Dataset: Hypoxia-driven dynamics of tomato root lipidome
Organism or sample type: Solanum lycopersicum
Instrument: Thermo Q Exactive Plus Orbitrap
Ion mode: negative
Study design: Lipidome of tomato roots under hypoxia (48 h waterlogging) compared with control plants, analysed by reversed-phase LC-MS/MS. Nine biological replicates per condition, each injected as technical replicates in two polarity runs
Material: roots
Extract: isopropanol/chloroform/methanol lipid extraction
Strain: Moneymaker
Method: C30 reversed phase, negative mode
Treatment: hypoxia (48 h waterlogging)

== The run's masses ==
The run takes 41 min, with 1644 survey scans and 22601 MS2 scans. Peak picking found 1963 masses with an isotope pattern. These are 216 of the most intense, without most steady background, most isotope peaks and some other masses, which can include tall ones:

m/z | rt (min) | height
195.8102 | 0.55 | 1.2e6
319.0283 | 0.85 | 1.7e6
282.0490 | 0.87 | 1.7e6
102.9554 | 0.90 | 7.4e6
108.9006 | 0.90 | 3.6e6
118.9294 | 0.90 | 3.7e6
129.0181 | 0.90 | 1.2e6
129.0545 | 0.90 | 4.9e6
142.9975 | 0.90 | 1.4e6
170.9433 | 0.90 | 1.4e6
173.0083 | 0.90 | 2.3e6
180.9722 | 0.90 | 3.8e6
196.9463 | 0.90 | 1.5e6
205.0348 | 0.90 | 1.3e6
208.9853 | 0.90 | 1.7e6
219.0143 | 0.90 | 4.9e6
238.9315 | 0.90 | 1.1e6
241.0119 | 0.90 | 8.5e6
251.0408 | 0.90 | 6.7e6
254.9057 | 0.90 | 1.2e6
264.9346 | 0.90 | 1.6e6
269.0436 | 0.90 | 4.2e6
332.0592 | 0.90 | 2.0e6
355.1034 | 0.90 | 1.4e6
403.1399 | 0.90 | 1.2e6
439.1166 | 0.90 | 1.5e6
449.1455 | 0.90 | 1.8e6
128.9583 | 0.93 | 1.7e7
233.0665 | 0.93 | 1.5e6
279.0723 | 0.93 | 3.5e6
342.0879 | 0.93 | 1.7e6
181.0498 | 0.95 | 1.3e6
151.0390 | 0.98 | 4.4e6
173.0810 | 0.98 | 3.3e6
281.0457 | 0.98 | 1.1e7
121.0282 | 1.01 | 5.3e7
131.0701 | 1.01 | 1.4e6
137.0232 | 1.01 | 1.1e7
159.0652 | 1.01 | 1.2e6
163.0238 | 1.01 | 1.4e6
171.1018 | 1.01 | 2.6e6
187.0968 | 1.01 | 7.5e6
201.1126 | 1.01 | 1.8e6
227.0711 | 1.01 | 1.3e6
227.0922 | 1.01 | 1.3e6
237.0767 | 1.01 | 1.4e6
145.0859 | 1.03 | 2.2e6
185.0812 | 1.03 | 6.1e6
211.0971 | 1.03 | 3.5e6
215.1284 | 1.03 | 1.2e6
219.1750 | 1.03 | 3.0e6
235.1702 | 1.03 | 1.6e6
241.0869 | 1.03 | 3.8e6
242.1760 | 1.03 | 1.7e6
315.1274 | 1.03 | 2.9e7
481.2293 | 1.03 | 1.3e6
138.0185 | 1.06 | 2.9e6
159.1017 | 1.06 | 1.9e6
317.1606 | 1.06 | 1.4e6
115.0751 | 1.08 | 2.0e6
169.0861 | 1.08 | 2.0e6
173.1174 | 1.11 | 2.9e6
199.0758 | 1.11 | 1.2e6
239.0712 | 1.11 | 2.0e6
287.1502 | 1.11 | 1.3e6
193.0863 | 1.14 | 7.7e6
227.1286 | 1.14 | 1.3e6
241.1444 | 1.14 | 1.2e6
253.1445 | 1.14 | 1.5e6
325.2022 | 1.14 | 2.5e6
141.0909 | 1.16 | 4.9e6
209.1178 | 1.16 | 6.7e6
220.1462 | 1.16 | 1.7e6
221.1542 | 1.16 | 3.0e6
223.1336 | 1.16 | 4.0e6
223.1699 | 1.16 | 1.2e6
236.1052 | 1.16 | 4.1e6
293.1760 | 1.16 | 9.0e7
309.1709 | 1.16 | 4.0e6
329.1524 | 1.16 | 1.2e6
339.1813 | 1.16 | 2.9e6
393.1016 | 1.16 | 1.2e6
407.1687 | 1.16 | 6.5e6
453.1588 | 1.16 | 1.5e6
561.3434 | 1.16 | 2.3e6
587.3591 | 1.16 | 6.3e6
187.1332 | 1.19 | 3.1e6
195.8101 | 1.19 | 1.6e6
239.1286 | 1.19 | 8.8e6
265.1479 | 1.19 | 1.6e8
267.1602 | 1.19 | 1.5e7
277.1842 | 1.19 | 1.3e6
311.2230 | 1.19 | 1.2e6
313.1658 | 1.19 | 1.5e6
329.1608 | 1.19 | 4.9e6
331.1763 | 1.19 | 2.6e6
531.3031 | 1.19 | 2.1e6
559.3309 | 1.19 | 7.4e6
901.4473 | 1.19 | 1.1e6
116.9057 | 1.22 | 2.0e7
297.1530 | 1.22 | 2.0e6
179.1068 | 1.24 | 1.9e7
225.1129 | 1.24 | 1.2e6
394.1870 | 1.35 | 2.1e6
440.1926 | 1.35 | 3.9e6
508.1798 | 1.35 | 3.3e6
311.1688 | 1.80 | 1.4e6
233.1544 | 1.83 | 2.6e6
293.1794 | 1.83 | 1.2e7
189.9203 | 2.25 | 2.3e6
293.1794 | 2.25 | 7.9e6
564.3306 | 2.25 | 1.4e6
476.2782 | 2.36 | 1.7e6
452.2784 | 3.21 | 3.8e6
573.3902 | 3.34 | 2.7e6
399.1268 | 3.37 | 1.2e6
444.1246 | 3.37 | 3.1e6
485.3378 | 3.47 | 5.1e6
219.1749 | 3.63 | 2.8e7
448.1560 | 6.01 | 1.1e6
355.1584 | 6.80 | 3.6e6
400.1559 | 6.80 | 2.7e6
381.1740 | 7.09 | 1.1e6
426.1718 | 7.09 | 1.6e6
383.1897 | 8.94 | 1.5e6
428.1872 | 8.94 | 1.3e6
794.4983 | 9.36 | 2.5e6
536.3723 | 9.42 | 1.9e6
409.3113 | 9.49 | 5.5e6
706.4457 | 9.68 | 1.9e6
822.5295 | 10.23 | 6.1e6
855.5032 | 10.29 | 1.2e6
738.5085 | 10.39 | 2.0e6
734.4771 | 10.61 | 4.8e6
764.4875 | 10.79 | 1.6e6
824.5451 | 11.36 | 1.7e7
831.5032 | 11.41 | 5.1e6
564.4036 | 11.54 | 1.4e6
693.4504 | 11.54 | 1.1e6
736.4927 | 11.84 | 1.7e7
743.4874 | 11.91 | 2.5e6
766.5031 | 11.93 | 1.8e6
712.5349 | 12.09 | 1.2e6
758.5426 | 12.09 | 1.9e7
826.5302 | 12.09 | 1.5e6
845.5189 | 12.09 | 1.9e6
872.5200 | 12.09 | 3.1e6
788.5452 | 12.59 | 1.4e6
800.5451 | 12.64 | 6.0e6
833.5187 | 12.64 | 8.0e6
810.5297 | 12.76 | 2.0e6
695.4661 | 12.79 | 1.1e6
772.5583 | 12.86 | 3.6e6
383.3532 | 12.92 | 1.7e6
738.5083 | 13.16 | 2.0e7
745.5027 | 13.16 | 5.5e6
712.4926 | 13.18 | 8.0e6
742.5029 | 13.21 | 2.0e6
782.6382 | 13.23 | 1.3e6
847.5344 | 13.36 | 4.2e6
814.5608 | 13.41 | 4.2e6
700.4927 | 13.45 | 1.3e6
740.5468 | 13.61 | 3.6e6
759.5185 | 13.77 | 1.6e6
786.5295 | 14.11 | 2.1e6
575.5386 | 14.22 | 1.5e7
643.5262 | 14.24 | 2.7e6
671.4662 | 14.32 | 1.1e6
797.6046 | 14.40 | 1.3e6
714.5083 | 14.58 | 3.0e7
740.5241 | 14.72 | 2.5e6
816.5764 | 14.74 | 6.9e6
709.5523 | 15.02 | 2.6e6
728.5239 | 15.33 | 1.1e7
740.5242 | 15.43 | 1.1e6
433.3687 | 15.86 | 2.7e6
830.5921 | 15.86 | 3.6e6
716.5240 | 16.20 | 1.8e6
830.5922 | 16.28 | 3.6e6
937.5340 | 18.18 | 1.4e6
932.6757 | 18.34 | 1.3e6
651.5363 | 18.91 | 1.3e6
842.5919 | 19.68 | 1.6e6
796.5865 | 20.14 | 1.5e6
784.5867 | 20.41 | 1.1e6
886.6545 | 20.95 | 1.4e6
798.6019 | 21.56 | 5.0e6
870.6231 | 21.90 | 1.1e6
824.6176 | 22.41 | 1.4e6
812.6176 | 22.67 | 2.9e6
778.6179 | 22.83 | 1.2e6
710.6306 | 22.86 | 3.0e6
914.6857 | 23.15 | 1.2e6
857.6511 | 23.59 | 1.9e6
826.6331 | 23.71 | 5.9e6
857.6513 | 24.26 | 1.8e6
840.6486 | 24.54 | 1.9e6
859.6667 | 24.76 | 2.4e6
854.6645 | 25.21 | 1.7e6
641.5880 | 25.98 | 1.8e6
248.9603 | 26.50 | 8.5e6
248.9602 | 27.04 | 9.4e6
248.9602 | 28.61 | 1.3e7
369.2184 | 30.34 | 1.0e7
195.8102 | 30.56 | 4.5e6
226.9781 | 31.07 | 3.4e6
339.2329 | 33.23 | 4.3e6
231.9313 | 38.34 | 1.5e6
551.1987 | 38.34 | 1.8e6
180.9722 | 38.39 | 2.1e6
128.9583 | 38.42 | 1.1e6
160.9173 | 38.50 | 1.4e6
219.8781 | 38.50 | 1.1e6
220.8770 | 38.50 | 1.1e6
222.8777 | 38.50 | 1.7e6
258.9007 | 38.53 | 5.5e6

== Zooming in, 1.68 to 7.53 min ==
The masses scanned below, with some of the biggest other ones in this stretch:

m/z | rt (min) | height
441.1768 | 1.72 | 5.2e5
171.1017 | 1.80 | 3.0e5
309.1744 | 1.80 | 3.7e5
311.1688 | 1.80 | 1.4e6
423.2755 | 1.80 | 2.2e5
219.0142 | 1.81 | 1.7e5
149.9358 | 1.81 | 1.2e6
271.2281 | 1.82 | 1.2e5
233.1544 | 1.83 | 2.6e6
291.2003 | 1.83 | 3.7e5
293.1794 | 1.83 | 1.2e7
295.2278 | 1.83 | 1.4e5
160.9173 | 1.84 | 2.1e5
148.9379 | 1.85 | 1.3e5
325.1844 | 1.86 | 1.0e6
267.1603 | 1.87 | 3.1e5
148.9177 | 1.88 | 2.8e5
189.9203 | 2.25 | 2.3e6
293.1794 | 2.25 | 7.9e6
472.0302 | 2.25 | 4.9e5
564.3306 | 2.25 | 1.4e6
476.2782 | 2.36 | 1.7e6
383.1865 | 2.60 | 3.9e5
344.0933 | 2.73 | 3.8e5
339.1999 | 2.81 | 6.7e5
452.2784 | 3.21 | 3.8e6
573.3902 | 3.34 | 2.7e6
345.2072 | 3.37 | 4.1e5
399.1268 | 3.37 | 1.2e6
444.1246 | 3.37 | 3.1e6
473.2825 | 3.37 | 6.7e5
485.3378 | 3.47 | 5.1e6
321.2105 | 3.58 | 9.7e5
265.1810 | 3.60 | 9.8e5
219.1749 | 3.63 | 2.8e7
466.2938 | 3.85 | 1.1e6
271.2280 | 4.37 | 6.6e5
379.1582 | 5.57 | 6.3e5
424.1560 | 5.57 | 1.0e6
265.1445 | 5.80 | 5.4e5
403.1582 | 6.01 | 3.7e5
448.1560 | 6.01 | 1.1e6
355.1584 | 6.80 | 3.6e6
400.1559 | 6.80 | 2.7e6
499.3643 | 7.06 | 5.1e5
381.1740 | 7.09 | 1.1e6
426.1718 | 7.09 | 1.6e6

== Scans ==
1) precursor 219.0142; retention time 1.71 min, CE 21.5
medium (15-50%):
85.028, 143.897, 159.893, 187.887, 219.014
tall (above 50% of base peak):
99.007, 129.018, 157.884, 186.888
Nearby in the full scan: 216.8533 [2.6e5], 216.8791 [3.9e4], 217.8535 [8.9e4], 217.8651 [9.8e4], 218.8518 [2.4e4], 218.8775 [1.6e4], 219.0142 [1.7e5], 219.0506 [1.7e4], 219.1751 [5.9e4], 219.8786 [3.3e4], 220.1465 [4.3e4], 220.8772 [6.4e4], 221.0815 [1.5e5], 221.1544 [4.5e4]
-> Tentative composition C7H7O8-.

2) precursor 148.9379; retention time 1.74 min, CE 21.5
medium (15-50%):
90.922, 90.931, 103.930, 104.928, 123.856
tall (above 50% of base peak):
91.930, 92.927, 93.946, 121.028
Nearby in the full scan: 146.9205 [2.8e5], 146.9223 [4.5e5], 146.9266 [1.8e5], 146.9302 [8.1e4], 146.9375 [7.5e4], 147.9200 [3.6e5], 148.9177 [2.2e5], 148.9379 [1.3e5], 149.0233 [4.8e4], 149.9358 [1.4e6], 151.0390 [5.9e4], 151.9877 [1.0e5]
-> Reads as inorganic or metal-containing ion. The spectrum may be mixed.

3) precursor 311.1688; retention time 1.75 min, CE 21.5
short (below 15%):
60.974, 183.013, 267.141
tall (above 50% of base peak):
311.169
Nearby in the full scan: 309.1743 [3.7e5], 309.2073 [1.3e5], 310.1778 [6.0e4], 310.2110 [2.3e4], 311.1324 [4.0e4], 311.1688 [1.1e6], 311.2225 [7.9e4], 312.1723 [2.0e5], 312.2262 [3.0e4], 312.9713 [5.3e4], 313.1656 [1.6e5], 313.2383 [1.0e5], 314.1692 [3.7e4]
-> Tentative composition C17H27O3S-. A better scan would help confirm this.

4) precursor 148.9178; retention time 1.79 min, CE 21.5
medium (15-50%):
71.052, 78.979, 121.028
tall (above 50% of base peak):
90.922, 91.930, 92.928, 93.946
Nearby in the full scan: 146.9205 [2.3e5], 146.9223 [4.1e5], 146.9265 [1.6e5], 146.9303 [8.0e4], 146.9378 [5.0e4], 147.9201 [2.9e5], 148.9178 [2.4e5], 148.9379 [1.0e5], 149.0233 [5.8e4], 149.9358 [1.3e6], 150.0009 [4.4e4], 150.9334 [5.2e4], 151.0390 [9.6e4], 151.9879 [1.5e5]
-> Reads as inorganic or metal-containing ion.

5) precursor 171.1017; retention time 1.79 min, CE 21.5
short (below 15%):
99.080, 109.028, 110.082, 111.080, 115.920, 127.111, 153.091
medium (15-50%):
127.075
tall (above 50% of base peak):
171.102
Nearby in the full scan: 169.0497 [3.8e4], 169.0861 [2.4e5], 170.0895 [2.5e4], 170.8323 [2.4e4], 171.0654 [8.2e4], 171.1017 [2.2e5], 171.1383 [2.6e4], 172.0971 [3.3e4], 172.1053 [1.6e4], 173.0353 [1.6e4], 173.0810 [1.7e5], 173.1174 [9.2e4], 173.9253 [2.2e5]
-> Neutral losses: H2O to 153.091, CO2 to 127.111, C2H4O2 to 111.080. No confident formula. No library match.

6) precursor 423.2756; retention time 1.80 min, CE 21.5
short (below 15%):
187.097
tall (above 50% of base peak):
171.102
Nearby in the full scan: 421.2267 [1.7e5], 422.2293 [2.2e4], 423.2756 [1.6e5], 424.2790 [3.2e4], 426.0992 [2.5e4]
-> Ion formula C24H39O6-; adduct and structure open. A better scan would help confirm this.
Fragment ions:
171.102 C9H15O3-
187.097 C9H15O4-

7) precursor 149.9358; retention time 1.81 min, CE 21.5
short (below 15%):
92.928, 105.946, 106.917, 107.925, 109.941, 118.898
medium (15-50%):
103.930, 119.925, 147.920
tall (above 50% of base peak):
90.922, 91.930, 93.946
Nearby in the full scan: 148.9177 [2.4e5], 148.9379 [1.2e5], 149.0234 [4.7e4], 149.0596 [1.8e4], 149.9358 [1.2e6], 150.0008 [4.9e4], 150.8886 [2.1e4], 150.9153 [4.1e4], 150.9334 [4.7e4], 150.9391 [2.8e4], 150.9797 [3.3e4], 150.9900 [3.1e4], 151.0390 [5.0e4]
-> Reads as inorganic or metal-containing ion.

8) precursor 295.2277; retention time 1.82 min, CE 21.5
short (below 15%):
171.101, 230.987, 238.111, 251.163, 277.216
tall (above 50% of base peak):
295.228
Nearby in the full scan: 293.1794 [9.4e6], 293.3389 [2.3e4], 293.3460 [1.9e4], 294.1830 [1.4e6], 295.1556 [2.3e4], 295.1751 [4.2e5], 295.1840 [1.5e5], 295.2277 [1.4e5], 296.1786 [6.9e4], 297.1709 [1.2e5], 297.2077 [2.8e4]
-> Tentatively the lipid FA 18:2;O (C18H32O3, [M-H]-). The spectrum may be mixed.

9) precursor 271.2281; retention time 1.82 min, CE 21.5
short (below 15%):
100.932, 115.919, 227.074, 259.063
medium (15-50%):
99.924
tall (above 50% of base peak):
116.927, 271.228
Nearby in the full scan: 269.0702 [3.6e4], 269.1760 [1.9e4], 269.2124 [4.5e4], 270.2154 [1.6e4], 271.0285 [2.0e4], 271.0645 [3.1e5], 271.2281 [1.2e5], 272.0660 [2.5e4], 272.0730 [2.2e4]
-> Reads as inorganic or metal-containing ion. The spectrum may be mixed.

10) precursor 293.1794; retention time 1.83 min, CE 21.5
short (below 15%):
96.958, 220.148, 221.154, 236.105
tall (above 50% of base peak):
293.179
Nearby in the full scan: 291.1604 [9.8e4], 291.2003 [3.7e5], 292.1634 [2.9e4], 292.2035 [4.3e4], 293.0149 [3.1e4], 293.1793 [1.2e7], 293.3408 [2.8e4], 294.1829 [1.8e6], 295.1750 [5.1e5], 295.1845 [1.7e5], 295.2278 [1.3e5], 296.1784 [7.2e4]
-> Likely Myristyl sulfate, CCCCCCCCCCCCCCOS(=O)(=O)O or a close isomer (C14H30O4S, [M-H]-).

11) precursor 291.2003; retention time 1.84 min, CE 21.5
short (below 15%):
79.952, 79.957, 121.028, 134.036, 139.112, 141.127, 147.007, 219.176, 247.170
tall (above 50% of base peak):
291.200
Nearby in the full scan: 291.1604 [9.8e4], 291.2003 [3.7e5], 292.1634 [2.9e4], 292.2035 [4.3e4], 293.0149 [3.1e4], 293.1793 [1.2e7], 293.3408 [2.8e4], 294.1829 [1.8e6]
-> Tentative composition C15H31O3S-.

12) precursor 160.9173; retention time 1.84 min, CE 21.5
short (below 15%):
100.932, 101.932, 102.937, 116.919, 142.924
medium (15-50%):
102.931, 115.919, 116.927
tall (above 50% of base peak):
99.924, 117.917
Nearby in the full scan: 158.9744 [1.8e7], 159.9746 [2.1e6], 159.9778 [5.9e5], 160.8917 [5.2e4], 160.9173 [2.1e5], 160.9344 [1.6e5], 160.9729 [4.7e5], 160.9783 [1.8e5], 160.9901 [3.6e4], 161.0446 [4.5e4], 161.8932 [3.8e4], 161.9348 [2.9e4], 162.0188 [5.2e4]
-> Reads as inorganic or metal-containing ion. The spectrum may be mixed.

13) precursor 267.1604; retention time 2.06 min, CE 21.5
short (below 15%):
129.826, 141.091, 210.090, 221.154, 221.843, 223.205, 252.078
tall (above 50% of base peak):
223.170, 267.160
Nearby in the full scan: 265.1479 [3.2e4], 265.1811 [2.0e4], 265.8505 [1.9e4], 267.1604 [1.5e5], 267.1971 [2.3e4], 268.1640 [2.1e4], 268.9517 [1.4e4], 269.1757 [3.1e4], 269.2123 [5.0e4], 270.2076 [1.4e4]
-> Ion formula C15H23O4-; adduct and structure open.
Fragment ions:
210.090 C11H14O4-•
221.154 C14H21O2- (loss of CH2O2)
223.170 C14H23O2- (loss of CO2)
267.160 precursor

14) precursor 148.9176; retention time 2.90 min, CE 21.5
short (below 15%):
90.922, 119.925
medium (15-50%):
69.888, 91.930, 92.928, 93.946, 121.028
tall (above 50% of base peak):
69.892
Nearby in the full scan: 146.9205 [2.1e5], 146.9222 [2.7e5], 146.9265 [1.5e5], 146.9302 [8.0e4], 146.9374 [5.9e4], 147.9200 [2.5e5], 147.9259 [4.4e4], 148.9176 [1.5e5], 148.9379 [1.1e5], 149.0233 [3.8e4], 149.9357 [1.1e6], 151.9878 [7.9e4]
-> Reads as inorganic or metal-containing ion. A better scan would help confirm this.

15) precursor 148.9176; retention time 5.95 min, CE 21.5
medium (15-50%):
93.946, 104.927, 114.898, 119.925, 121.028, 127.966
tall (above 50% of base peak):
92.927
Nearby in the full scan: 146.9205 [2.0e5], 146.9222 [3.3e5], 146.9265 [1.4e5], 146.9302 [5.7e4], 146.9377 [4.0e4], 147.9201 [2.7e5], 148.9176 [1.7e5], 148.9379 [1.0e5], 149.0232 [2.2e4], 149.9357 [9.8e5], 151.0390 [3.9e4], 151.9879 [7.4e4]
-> Reads as inorganic or metal-containing ion. A better scan would help confirm this.

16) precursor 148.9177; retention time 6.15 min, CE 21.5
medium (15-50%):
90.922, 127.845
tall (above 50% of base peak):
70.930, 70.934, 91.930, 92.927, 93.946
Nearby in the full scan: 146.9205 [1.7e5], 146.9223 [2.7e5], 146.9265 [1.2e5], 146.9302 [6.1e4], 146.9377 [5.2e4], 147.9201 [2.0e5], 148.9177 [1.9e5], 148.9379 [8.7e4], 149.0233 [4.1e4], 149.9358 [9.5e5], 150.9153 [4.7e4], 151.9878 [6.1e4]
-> Reads as inorganic or metal-containing ion.

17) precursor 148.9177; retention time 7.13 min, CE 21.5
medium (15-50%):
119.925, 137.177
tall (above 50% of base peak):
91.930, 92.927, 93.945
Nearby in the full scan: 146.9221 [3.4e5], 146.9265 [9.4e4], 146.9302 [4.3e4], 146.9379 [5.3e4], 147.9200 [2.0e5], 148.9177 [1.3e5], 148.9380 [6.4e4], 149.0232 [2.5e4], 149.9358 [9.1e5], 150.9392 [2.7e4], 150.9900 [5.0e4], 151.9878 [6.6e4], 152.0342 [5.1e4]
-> Reads as inorganic or metal-containing ion.

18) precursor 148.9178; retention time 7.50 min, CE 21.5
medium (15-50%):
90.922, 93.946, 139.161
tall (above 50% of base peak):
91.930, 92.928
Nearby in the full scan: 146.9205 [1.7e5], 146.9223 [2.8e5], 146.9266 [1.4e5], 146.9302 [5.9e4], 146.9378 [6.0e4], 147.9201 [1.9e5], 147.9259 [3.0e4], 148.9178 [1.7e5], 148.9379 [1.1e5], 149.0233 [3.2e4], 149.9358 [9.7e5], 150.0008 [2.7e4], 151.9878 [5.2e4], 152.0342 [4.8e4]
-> Reads as inorganic or metal-containing ion.

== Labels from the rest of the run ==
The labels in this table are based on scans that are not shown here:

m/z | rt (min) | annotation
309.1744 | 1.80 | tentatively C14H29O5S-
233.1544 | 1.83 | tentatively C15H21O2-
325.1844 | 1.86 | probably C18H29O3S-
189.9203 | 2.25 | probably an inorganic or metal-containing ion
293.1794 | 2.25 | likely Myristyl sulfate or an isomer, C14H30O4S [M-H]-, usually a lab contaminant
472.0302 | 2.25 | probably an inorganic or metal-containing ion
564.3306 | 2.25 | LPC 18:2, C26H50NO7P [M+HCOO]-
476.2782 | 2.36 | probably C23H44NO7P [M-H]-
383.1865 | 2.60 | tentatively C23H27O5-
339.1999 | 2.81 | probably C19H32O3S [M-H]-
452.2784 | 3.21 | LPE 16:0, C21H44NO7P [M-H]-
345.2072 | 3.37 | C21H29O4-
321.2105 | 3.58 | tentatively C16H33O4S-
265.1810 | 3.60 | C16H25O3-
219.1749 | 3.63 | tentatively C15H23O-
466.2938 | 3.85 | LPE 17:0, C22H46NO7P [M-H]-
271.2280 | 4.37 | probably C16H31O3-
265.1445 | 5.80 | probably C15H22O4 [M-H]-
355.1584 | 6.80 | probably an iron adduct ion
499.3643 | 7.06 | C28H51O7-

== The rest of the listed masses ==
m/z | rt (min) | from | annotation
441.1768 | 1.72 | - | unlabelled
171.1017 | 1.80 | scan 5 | unlabelled
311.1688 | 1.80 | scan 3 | tentatively C17H27O3S-
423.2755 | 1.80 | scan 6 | probably C24H39O6-
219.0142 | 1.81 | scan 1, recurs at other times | tentatively C7H7O8- (perhaps background, or a peak's tail)
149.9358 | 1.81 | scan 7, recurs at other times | probably an inorganic or metal-containing ion (perhaps background, or a peak's tail)
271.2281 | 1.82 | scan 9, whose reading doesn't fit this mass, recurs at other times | unlabelled (perhaps background, or a peak's tail)
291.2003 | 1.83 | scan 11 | tentatively C15H31O3S-
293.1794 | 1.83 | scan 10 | likely Myristyl sulfate or an isomer, C14H30O4S [M-H]-, usually a lab contaminant
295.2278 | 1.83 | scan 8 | tentatively FA 18:2;O, C18H32O3 [M-H]- (the spectrum may be mixed)
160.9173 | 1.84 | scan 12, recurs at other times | probably an inorganic or metal-containing ion (perhaps background, or a peak's tail)
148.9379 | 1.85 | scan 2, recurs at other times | probably an inorganic or metal-containing ion (perhaps background, or a peak's tail)
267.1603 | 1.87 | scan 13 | C15H23O4-
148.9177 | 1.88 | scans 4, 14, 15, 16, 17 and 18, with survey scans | probably an isotope peak of 146.9205
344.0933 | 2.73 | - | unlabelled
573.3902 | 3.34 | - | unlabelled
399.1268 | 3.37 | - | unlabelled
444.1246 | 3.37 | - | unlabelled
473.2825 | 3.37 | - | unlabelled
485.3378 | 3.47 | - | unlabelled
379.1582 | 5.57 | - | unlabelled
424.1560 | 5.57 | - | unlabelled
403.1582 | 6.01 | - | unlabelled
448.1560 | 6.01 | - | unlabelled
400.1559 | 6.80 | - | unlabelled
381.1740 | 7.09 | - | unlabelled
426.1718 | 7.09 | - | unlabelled